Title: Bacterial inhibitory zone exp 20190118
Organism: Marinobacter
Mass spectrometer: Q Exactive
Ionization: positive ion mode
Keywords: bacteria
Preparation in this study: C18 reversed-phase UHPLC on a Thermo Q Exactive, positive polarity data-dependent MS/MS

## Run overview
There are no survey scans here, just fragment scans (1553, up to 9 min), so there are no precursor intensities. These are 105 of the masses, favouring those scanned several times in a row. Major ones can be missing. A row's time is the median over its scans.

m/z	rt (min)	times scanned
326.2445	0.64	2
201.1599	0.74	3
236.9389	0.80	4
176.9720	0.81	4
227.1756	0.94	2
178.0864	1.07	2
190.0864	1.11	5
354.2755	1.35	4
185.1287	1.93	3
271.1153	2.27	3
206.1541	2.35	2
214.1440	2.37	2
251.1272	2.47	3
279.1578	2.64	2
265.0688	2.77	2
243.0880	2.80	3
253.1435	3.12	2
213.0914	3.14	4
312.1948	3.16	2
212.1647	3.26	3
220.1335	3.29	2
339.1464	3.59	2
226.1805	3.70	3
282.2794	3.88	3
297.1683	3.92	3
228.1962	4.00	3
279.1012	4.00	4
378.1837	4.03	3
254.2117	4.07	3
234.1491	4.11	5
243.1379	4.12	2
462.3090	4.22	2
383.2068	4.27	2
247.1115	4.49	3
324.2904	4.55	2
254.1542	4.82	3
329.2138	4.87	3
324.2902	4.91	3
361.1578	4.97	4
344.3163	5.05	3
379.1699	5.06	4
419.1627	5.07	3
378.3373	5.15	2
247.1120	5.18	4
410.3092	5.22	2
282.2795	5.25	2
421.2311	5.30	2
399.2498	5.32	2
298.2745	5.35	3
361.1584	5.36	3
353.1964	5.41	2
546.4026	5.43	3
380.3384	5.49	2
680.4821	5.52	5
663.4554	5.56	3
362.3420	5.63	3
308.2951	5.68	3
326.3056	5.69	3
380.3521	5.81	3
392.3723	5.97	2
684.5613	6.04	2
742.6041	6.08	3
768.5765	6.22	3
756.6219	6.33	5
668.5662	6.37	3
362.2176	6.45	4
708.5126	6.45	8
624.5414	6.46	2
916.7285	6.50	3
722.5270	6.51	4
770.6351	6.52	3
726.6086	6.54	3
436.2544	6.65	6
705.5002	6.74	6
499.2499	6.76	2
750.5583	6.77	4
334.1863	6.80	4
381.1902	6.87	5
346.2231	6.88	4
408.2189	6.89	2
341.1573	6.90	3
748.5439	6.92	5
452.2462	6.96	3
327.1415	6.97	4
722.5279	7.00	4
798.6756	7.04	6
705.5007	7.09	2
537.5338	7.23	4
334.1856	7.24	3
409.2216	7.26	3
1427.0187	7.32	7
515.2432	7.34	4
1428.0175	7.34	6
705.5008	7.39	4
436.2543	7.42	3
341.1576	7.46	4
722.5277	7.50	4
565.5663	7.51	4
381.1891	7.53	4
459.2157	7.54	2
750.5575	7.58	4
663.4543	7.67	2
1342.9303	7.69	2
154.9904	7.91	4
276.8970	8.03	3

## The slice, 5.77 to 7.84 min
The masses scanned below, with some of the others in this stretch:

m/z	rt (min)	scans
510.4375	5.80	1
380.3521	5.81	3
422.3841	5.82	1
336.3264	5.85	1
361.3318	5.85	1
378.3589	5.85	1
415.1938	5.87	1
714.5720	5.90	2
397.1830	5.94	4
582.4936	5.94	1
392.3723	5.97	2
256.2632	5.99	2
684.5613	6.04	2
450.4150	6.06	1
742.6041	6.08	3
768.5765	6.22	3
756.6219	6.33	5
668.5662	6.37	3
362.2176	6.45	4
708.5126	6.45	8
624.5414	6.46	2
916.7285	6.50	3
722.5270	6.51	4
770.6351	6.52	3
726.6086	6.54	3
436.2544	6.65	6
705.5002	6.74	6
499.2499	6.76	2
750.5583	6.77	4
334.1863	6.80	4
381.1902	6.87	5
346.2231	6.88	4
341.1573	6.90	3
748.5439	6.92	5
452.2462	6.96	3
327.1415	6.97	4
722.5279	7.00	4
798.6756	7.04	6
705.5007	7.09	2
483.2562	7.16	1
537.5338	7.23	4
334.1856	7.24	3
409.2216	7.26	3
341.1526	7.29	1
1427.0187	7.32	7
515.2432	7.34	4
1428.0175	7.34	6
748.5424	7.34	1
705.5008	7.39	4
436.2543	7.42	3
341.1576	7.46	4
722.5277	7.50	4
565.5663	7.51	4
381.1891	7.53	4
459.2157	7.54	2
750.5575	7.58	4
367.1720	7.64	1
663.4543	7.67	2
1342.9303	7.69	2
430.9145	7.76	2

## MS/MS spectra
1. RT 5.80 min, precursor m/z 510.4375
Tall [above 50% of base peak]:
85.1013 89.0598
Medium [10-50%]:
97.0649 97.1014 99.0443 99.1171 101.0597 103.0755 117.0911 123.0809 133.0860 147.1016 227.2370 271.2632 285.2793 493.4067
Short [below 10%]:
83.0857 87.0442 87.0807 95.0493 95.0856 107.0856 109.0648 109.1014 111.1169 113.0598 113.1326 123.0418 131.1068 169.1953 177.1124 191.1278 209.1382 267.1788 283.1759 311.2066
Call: Ion C27H60NO7+, likely [M+NH4]+ of C27H56O7; structure open. Class: Organooxygen compounds.
Assigned peaks: 83.0857: C6H11+ | 85.1013: C6H13+ | 87.0442: C4H7O2+ | 87.0807: C5H11O+ | 95.0493: C6H7O+ | 95.0856: C7H11+ | 97.0649: C6H9O+ | 97.1014: C7H13+ | 99.0443: C5H7O2+ | 99.1171: C7H15+ | 101.0597: C5H9O2+ | 103.0755: C5H11O2+ | 107.0856: C8H11+ | 109.0648: C7H9O+ | 109.1014: C8H13+ | 111.1169: C8H15+ | 113.0598: C6H9O2+ | 113.1326: C8H17+ | 117.0911: C6H13O2+ | 123.0809: C8H11O+ | 131.1068: C7H15O2+ | 147.1016: C7H15O3+ | 169.1953: C12H25+ | 191.1278: C9H19O4+ | 209.1382: C9H21O5+ | 227.2370: C15H31O+ | 267.1788: C12H27O6+ | 271.2632: C17H35O2+ | 283.1759: C12H27O7+ | 311.2066: C14H31O7+

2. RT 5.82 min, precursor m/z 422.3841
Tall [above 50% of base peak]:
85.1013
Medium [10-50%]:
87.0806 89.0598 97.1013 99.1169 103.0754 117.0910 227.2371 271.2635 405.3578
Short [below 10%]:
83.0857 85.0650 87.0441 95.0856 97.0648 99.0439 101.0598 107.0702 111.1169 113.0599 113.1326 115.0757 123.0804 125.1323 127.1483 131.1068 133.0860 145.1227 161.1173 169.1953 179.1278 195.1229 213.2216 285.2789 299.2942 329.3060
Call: Ion C23H52NO5+, likely [M+NH4]+ of C23H48O5; structure open. Class: Organooxygen compounds.
Assigned peaks: 83.0857: C6H11+ | 85.1013: C6H13+ | 87.0806: C5H11O+ | 97.0648: C6H9O+ | 97.1013: C7H13+ | 99.1169: C7H15+ | 101.0598: C5H9O2+ | 103.0754: C5H11O2+ | 111.1169: C8H15+ | 113.1326: C8H17+ | 117.0910: C6H13O2+ | 161.1173: C8H17O3+ | 169.1953: C12H25+ | 195.1229: C8H19O5+ | 227.2371: C15H31O+ | 405.3578: C23H49O5+ (NH3 lost)
Ranked candidates for C23H48O5 [M+NH4]+: CCCCCCCCCCCCOCCOCC(C)OCC(C)OCC(C)O (in silico) 17% | something else 83%

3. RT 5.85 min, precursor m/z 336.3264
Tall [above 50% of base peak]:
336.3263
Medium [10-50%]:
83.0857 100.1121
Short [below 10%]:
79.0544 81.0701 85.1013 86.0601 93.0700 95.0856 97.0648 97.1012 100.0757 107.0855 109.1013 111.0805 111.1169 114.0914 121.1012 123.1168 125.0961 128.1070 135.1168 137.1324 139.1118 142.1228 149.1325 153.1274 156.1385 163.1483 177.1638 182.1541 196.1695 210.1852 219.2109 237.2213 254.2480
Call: Ion C22H42NO+, likely [M+H]+ of C22H41NO; structure open.
Assigned peaks: 79.0544: C6H7+ | 81.0701: C6H9+ | 83.0857: C6H11+ | 85.1013: C6H13+ | 86.0601: C4H8NO+ | 93.0700: C7H9+ | 95.0856: C7H11+ | 97.0648: C6H9O+ | 97.1012: C7H13+ | 100.0757: C5H10NO+ | 100.1121: C6H14N+ | 107.0855: C8H11+ | 109.1013: C8H13+ | 111.0805: C7H11O+ | 111.1169: C8H15+ | 114.0914: C6H12NO+ | 121.1012: C9H13+ | 123.1168: C9H15+ | 125.0961: C8H13O+ | 128.1070: C7H14NO+ | 135.1168: C10H15+ | 137.1324: C10H17+ | 139.1118: C9H15O+ | 142.1228: C8H16NO+ | 149.1325: C11H17+ | 153.1274: C10H17O+ | 163.1483: C12H19+ | 177.1638: C13H21+ | 182.1541: C11H20NO+ | 196.1695: C12H22NO+ | 219.2109: C16H27+ | 237.2213: C16H29O+ (C6H13N lost) | 254.2480: C16H32NO+ (C6H10 lost) | 336.3263: C22H42NO+ (precursor)

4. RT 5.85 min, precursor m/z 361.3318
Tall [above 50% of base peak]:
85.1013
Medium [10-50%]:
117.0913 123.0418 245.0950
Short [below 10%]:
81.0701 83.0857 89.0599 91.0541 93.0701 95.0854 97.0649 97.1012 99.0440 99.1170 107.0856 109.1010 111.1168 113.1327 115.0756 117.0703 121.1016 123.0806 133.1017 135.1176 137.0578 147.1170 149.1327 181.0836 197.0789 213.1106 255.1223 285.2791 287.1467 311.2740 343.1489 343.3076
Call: The ion is C21H45O4+. This ion alone may not settle the call.
Assigned peaks: 81.0701: C6H9+ | 83.0857: C6H11+ | 85.1013: C6H13+ | 91.0541: C7H7+ | 95.0854: C7H11+ | 97.0649: C6H9O+ | 97.1012: C7H13+ | 99.1170: C7H15+ | 115.0756: C6H11O2+ | 117.0913: C6H13O2+ | 121.1016: C9H13+ | 123.0806: C8H11O+

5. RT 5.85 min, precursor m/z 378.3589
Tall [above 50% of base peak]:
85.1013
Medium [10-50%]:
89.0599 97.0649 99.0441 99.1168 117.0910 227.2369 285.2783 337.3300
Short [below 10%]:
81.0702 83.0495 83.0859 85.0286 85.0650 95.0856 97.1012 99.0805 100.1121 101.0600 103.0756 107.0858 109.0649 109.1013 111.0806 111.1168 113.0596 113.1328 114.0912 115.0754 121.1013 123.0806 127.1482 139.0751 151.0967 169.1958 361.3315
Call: Tentatively 1-[1-(1-dodecoxypropan-2-yloxy)propan-2-yloxy]propan-2-ol, CCCCCCCCCCCCOCC(C)OCC(C)OCC(C)O or a related isomer (C21H44O4, [M+NH4]+). Class: Organooxygen compounds.
Assigned peaks: 81.0702: C6H9+ | 83.0859: C6H11+ | 85.0650: C5H9O+ | 85.1013: C6H13+ | 95.0856: C7H11+ | 97.0649: C6H9O+ | 97.1012: C7H13+ | 99.0441: C5H7O2+ | 99.0805: C6H11O+ | 99.1168: C7H15+ | 101.0600: C5H9O2+ | 107.0858: C8H11+ | 109.0649: C7H9O+ | 109.1013: C8H13+ | 111.0806: C7H11O+ | 111.1168: C8H15+ | 113.0596: C6H9O2+ | 113.1328: C8H17+ | 115.0754: C6H11O2+ | 117.0910: C6H13O2+ | 123.0806: C8H11O+ | 127.1482: C9H19+ | 151.0967: C6H15O4+ | 169.1958: C12H25+ | 285.2783: C18H37O2+ | 361.3315: C21H45O4+ (NH3 lost)

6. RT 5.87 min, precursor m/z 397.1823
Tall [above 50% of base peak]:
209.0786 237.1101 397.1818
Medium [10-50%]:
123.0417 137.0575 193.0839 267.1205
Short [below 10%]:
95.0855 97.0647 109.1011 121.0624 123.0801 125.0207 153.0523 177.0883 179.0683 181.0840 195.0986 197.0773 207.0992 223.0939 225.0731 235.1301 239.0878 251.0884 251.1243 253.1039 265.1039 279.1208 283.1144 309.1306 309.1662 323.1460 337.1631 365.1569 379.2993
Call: Ion C18H30NaO8+, likely [M+Na]+ of C18H30O8; structure open.
Assigned peaks: 109.1011: C8H13+ | 121.0624: C6H10NaO+ | 123.0417: C5H8NaO2+ | 123.0801: C8H11O+ | 137.0575: C6H10NaO2+ | 177.0883: C9H14NaO2+ | 179.0683: C8H12NaO3+ | 181.0840: C8H14NaO3+ | 193.0839: C9H14NaO3+ | 195.0986: C9H16NaO3+ | 207.0992: C10H16NaO3+ | 209.0786: C9H14NaO4+ | 223.0939: C10H16NaO4+ | 225.0731: C9H14NaO5+ | 237.1101: C11H18NaO4+ | 239.0878: C10H16NaO5+ | 267.1205: C12H20NaO5+ | 283.1144: C12H20NaO6+ | 309.1662: C15H26NaO5+ (C3H4O3 lost) | 323.1460: C15H24NaO6+ (C3H6O2 lost) | 365.1569: C17H26NaO7+ (CH4O lost) | 397.1818: C18H30NaO8+ (precursor)

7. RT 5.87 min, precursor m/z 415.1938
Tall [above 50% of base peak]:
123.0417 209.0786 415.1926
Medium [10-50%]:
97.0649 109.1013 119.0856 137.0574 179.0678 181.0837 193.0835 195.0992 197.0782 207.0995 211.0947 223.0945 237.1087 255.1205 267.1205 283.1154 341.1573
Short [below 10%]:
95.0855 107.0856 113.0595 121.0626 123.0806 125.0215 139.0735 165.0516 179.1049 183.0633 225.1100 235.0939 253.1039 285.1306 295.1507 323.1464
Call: The ion is C18H32NaO9+. This ion alone may not settle the call.
Assigned peaks: 95.0855: C7H11+ | 97.0649: C6H9O+ | 107.0856: C8H11+ | 109.1013: C8H13+ | 113.0595: C6H9O2+ | 119.0856: C9H11+ | 121.0626: C6H10NaO+ | 123.0417: C5H8NaO2+ | 123.0806: C8H11O+ | 125.0215: C4H6NaO3+ | 137.0574: C6H10NaO2+ | 139.0735: C6H12NaO2+ | 165.0516: C7H10NaO3+ | 179.0678: C8H12NaO3+ | 179.1049: C9H16NaO2+ | 181.0837: C8H14NaO3+ | 183.0633: C7H12NaO4+ | 193.0835: C9H14NaO3+ | 195.0992: C9H16NaO3+ | 197.0782: C8H14NaO4+ | 207.0995: C10H16NaO3+ | 209.0786: C9H14NaO4+ | 211.0947: C9H16NaO4+ | 223.0945: C10H16NaO4+ | 225.1100: C10H18NaO4+ | 235.0939: C11H16NaO4+ | 237.1087: C11H18NaO4+ | 253.1039: C11H18NaO5+ | 255.1205: C11H20NaO5+ | 267.1205: C12H20NaO5+ | 283.1154: C12H20NaO6+ | 285.1306: C12H22NaO6+ | 295.1507: C14H24NaO5+ | 323.1464: C15H24NaO6+ (C3H8O3 lost) | 341.1573: C15H26NaO7+ (C3H6O2 lost) | 415.1926: C18H32NaO9+ (precursor)

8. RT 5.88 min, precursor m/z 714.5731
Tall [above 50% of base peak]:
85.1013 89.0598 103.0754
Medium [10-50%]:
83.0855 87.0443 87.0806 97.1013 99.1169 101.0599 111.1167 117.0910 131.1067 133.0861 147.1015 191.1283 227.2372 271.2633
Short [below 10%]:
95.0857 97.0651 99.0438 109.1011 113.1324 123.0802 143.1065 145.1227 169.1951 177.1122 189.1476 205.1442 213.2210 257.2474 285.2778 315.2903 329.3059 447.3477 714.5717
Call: Ion C37H80NO11+, likely [M+NH4]+ of C37H76O11; structure open. Class: Organooxygen compounds.
Assigned peaks: 83.0855: C6H11+ | 85.1013: C6H13+ | 87.0443: C4H7O2+ | 87.0806: C5H11O+ | 95.0857: C7H11+ | 97.0651: C6H9O+ | 97.1013: C7H13+ | 99.0438: C5H7O2+ | 99.1169: C7H15+ | 101.0599: C5H9O2+ | 103.0754: C5H11O2+ | 109.1011: C8H13+ | 111.1167: C8H15+ | 113.1324: C8H17+ | 117.0910: C6H13O2+ | 123.0802: C8H11O+ | 131.1067: C7H15O2+ | 143.1065: C8H15O2+ | 145.1227: C8H17O2+ | 147.1015: C7H15O3+ | 169.1951: C12H25+ | 189.1476: C10H21O3+ | 191.1283: C9H19O4+ | 205.1442: C10H21O4+ | 213.2210: C14H29O+ | 227.2372: C15H31O+ | 257.2474: C16H33O2+ | 271.2633: C17H35O2+ | 285.2778: C18H37O2+ | 315.2903: C19H39O3+ | 329.3059: C20H41O3+ | 714.5717: C37H80NO11+ (precursor)
Ranked candidates for C37H76O11 [M+NH4]+: CCCCCCCCCCCCOCC(C)OCC(C)OCC(C)OCC(C)OCC(C)OCCOCCOCCOCCOCCO 14% | something else 86%

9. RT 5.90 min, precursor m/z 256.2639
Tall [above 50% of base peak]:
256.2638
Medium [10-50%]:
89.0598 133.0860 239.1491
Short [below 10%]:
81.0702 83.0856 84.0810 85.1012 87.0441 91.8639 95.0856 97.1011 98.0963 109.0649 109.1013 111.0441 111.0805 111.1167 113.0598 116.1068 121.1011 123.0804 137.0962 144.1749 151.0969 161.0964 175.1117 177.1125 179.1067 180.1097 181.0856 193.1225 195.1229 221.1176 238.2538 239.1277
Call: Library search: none. No confident formula. By mass alone: 97.1011 C7H13+, 84.0810 C5H10N+, 83.0856 C6H11+. Often a marker: 84.0810 (lysine or pipecolate immonium); isomers are possible.

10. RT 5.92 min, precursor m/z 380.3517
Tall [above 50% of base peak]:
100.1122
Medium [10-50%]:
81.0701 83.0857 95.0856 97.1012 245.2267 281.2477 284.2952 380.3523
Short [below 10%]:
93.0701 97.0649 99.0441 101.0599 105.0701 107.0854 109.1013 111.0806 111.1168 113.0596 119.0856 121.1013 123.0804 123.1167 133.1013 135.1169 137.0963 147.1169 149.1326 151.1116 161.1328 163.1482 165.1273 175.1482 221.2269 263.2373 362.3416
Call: Best ion formula, uncertain: C24H46NO2+.
Assigned peaks: 81.0701: C6H9+ | 83.0857: C6H11+ | 95.0856: C7H11+ | 97.0649: C6H9O+ | 97.1012: C7H13+ | 99.0441: C5H7O2+ | 100.1122: C6H14N+ | 109.1013: C8H13+ | 111.0806: C7H11O+ | 111.1168: C8H15+ | 113.0596: C6H9O2+ | 119.0856: C9H11+ | 121.1013: C9H13+ | 123.0804: C8H11O+ | 123.1167: C9H15+ | 133.1013: C10H13+ | 147.1169: C11H15+ | 161.1328: C12H17+ | 263.2373: C18H31O+ | 281.2477: C18H33O2+ (C6H13N lost) | 284.2952: C18H38NO+ (C6H8O lost) | 380.3523: C24H46NO2+ (precursor)

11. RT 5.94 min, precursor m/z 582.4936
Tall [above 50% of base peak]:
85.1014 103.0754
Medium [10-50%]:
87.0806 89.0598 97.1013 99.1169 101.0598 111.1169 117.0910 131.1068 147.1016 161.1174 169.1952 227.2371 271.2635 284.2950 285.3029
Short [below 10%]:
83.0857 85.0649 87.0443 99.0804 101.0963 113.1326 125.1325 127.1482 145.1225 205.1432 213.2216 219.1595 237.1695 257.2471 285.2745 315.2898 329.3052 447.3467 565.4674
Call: The ion is C31H68NO8+. Class: Organooxygen compounds.
Assigned peaks: 83.0857: C6H11+ | 85.1014: C6H13+ | 87.0806: C5H11O+ | 97.1013: C7H13+ | 99.1169: C7H15+ | 101.0598: C5H9O2+ | 103.0754: C5H11O2+ | 111.1169: C8H15+ | 113.1326: C8H17+ | 117.0910: C6H13O2+ | 127.1482: C9H19+ | 131.1068: C7H15O2+ | 145.1225: C8H17O2+ | 147.1016: C7H15O3+ | 161.1174: C8H17O3+ | 169.1952: C12H25+ | 205.1432: C10H21O4+ | 213.2216: C14H29O+ | 219.1595: C11H23O4+ | 227.2371: C15H31O+ | 271.2635: C17H35O2+ | 284.2950: C18H38NO+ | 315.2898: C19H39O3+ | 565.4674: C31H65O8+ (NH3 lost)

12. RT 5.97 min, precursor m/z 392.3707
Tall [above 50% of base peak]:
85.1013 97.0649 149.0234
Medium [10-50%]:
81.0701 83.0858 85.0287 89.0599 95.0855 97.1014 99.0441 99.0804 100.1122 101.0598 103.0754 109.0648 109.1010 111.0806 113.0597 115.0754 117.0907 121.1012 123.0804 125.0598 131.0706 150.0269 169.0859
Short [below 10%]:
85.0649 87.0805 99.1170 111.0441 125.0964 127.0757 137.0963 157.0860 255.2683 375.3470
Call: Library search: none. No confident formula. By mass alone: 137.0963 C9H13O+, 131.0706 C6H11O3+, 127.0757 C7H11O2+, 125.0964 C8H13O+, 121.1012 C9H13+, 111.0806 C7H11O+, 109.1010 C8H13+, 100.1122 C6H14N+, 99.1170 C7H15+, 97.1014 C7H13+, 97.0649 C6H9O+, 95.0855 C7H11+, 89.0599 C4H9O2+, 85.1013 C6H13+, 85.0649 C5H9O+, 85.0287 C4H5O2+, 83.0858 C6H11+, 81.0701 C6H9+. Often a marker: 89.0599 (polyethylene glycol unit); isomers are possible.

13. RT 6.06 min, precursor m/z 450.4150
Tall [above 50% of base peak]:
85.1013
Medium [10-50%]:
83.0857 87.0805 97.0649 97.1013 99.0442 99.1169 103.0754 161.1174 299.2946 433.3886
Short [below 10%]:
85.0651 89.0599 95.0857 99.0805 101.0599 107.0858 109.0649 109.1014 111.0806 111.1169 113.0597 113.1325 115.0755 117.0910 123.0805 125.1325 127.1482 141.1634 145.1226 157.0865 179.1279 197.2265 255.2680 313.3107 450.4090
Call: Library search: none. No confident formula. Mass differences fit NH3 to 433.3886. By mass alone: 161.1174 C8H17O3+, 127.1482 C9H19+, 113.1325 C8H17+, 111.1169 C8H15+, 103.0754 C5H11O2+, 101.0599 C5H9O2+, 99.1169 C7H15+, 99.0442 C5H7O2+, 97.1013 C7H13+, 97.0649 C6H9O+, 87.0805 C5H11O+, 85.1013 C6H13+, 83.0857 C6H11+.

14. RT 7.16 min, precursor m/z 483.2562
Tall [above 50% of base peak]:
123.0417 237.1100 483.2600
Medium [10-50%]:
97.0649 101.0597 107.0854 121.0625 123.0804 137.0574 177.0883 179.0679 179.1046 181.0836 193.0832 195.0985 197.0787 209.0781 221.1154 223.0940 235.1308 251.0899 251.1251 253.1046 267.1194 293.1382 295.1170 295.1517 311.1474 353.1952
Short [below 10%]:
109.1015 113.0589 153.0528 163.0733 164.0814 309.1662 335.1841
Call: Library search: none. Tentative formulas, best first: C23H40NaO9+ 0.24. By mass alone: 109.1015 C8H13+, 107.0854 C8H11+, 97.0649 C6H9O+.

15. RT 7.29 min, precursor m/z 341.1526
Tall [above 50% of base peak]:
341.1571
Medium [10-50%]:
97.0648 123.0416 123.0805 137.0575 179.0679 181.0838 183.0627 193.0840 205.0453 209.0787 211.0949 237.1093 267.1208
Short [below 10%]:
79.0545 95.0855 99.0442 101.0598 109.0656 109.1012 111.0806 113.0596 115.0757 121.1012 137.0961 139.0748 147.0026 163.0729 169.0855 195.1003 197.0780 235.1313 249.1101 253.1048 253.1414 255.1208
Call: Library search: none. No confident formula. By mass alone: 121.1012 C9H13+, 115.0757 C6H11O2+, 111.0806 C7H11O+, 109.1012 C8H13+, 109.0656 C7H9O+, 101.0598 C5H9O2+, 99.0442 C5H7O2+, 95.0855 C7H11+, 79.0545 C6H7+.

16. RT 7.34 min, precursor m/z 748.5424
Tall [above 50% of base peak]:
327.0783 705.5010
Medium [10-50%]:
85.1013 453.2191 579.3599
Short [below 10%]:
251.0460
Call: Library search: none. Tentative formulas, best first: C47H75NO4P+ 0.09. By mass alone: 85.1013 C6H13+.

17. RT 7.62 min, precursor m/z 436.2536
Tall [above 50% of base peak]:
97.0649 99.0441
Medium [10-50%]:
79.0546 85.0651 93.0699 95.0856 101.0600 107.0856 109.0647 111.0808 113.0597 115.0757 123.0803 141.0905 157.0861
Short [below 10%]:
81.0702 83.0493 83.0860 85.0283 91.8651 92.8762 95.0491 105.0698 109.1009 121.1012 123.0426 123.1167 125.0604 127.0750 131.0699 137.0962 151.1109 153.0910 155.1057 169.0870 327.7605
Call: Ion C20H38NO9+, likely [M+NH4]+ of C20H34O9; structure open.
Assigned peaks: 79.0546: C6H7+ | 81.0702: C6H9+ | 83.0493: C5H7O+ | 83.0860: C6H11+ | 85.0283: C4H5O2+ | 85.0651: C5H9O+ | 93.0699: C7H9+ | 95.0491: C6H7O+ | 95.0856: C7H11+ | 97.0649: C6H9O+ | 99.0441: C5H7O2+ | 101.0600: C5H9O2+ | 105.0698: C8H9+ | 107.0856: C8H11+ | 109.0647: C7H9O+ | 109.1009: C8H13+ | 111.0808: C7H11O+ | 113.0597: C6H9O2+ | 115.0757: C6H11O2+ | 121.1012: C9H13+ | 123.0803: C8H11O+ | 123.1167: C9H15+ | 125.0604: C7H9O2+ | 127.0750: C7H11O2+ | 131.0699: C6H11O3+ | 137.0962: C9H13O+ | 141.0905: C8H13O2+ | 151.1109: C10H15O+ | 153.0910: C9H13O2+ | 157.0861: C8H13O3+

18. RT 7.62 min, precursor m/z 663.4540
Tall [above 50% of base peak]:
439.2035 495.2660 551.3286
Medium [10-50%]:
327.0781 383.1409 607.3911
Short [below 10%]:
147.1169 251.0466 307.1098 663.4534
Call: Neutral formula C42H63O4P ([M+H]+); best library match Tris(2,4-di-tert-butylphenyl)phosphate, SMILES O(c1ccc(C(C)(C)C)cc1C(C)(C)C)P(=O)(Oc1ccc(C(C)(C)C)cc1C(C)(C)C)Oc1ccc(C(C)(C)C)cc1C(C)(C)C. (Organic acids and derivatives / Organic phosphoric acids and derivatives).
Assigned peaks: 383.1409: C22H24O4P+ | 439.2035: C26H32O4P+ | 495.2660: C30H40O4P+ | 551.3286: C34H48O4P+ | 607.3911: C38H56O4P+ (C4H8 lost) | 663.4534: C42H64O4P+ (precursor)

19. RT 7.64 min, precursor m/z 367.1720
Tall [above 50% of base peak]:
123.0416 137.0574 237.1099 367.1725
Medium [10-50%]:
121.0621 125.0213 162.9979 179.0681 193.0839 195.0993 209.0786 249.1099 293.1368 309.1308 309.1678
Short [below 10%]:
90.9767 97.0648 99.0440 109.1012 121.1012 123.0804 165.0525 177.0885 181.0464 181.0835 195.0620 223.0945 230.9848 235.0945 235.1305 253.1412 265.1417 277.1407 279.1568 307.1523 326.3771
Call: Ion C17H28NaO7+, likely [M+Na]+ of C17H28O7; structure open.
Assigned peaks: 97.0648: C6H9O+ | 99.0440: C5H7O2+ | 109.1012: C8H13+ | 121.0621: C6H10NaO+ | 121.1012: C9H13+ | 123.0416: C5H8NaO2+ | 123.0804: C8H11O+ | 125.0213: C4H6NaO3+ | 137.0574: C6H10NaO2+ | 165.0525: C7H10NaO3+ | 177.0885: C9H14NaO2+ | 179.0681: C8H12NaO3+ | 181.0464: C7H10NaO4+ | 181.0835: C8H14NaO3+ | 193.0839: C9H14NaO3+ | 195.0620: C8H12NaO4+ | 195.0993: C9H16NaO3+ | 209.0786: C9H14NaO4+ | 223.0945: C10H16NaO4+ | 235.0945: C11H16NaO4+ | 235.1305: C12H20NaO3+ | 237.1099: C11H18NaO4+ | 249.1099: C12H18NaO4+ | 253.1412: C12H22NaO4+ | 265.1417: C13H22NaO4+ | 277.1407: C14H22NaO4+ (C3H6O3 lost) | 279.1568: C14H24NaO4+ (C3H4O3 lost) | 293.1368: C14H22NaO5+ (C3H6O2 lost) | 307.1523: C15H24NaO5+ (C2H4O2 lost) | 309.1308: C14H22NaO6+ (C3H6O lost) | 309.1678: C15H26NaO5+ (C2H2O2 lost) | 367.1725: C17H28NaO7+ (precursor)

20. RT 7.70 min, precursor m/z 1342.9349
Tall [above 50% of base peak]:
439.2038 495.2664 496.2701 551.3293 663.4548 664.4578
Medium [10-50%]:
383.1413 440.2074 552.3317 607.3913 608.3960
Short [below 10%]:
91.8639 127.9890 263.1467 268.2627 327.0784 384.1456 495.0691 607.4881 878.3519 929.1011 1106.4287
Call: Elutes with scan 18, and together they fit one molecule, C42H63O4P, as [M+H]+ there and [2M+NH4]+ here. So this ion is probably C84H130NO8P2+.

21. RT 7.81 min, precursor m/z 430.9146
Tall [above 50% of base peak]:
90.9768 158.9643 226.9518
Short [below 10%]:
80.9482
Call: Reads as salt cluster ion.

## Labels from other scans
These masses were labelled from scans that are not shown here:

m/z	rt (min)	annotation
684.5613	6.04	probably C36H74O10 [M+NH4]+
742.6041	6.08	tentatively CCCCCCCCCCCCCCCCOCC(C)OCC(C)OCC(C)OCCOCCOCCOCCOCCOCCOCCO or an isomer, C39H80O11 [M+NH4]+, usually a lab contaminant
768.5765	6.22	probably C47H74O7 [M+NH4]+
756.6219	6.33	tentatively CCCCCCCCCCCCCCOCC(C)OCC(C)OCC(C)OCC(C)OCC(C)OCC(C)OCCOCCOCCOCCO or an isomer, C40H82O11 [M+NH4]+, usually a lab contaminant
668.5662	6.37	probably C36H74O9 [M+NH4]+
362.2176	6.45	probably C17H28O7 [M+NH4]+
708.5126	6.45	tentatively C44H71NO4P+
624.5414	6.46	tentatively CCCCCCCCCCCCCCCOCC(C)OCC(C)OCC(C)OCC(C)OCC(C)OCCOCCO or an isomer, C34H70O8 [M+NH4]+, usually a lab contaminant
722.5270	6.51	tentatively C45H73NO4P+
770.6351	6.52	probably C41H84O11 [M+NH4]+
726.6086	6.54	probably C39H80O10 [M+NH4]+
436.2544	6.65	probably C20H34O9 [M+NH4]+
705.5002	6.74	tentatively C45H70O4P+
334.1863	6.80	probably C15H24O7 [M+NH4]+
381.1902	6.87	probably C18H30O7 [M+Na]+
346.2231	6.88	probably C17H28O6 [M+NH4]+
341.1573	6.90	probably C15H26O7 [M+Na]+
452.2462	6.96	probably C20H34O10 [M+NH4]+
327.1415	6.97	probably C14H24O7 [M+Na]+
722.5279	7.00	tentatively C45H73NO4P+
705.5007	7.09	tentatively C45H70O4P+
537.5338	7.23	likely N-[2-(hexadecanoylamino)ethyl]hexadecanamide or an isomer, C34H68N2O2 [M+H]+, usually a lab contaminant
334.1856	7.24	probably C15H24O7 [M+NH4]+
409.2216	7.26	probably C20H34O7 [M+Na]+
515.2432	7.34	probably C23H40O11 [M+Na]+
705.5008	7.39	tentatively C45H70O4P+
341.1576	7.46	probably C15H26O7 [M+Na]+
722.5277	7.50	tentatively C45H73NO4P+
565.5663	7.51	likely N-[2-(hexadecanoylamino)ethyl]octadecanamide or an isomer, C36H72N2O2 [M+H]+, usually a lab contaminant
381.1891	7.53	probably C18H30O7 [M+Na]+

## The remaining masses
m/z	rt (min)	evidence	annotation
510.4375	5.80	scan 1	probably C27H56O7 [M+NH4]+, in a PEG-type series, so probably a contaminant
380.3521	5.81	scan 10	tentatively C24H46NO2+
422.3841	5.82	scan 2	probably C23H48O5 [M+NH4]+, in a PEG-type series, so probably a contaminant
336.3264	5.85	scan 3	probably C22H41NO [M+H]+
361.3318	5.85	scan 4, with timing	probably [M+H]+ of the molecule that gives 378.3589 (C21H44O4), usually a lab contaminant
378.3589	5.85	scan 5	tentatively 1-[1-(1-dodecoxypropan-2-yloxy)propan-2-yloxy]propan-2-ol or an isomer, C21H44O4 [M+NH4]+, usually a lab contaminant
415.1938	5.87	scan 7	probably C18H32NaO9+
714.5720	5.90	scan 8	probably C37H76O11 [M+NH4]+, in a PEG-type series, so probably a contaminant
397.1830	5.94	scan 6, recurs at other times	probably C18H30O8 [M+Na]+ (perhaps background, or a peak's tail)
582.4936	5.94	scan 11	C31H68NO8+, in a PEG-type series, so probably a contaminant
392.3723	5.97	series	likely a PEG-type polymer or detergent, in a series with steps of C2H4O
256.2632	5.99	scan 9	no label
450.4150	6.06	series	likely a PEG-type polymer or detergent, in a series with steps of C2H4O
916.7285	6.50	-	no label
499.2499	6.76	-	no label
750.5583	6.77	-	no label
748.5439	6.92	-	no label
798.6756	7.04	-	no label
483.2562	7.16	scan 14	no label
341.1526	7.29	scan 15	no label
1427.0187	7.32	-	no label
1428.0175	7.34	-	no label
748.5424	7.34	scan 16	no label
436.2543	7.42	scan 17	probably C20H34O9 [M+NH4]+
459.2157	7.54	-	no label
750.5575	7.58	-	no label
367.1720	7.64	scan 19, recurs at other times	probably C17H28O7 [M+Na]+ (perhaps background, or a peak's tail)
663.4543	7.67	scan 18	putatively Tris(2,4-di-tert-butylphenyl)phosphate, C42H63O4P [M+H]+, usually a lab contaminant
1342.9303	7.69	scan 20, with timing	probably [2M+NH4]+ of the molecule that gives 663.4543 (putatively Tris(2,4-di-tert-butylphenyl)phosphate), usually a lab contaminant
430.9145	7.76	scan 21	probably a salt cluster ion

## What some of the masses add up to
- At 5.85 min, 2 masses probably come from one molecule, tentatively 1-[1-(1-dodecoxypropan-2-yloxy)propan-2-yloxy]propan-2-ol or an isomer (C21H44O4), usually a lab contaminant: 378.3589 [M+NH4]+ and 361.3318 [M+H]+.
- At 7.67 min, 2 masses probably come from one molecule, putatively Tris(2,4-di-tert-butylphenyl)phosphate (C42H63O4P), usually a lab contaminant: 663.4543 [M+H]+ and 1342.9303 [2M+NH4]+.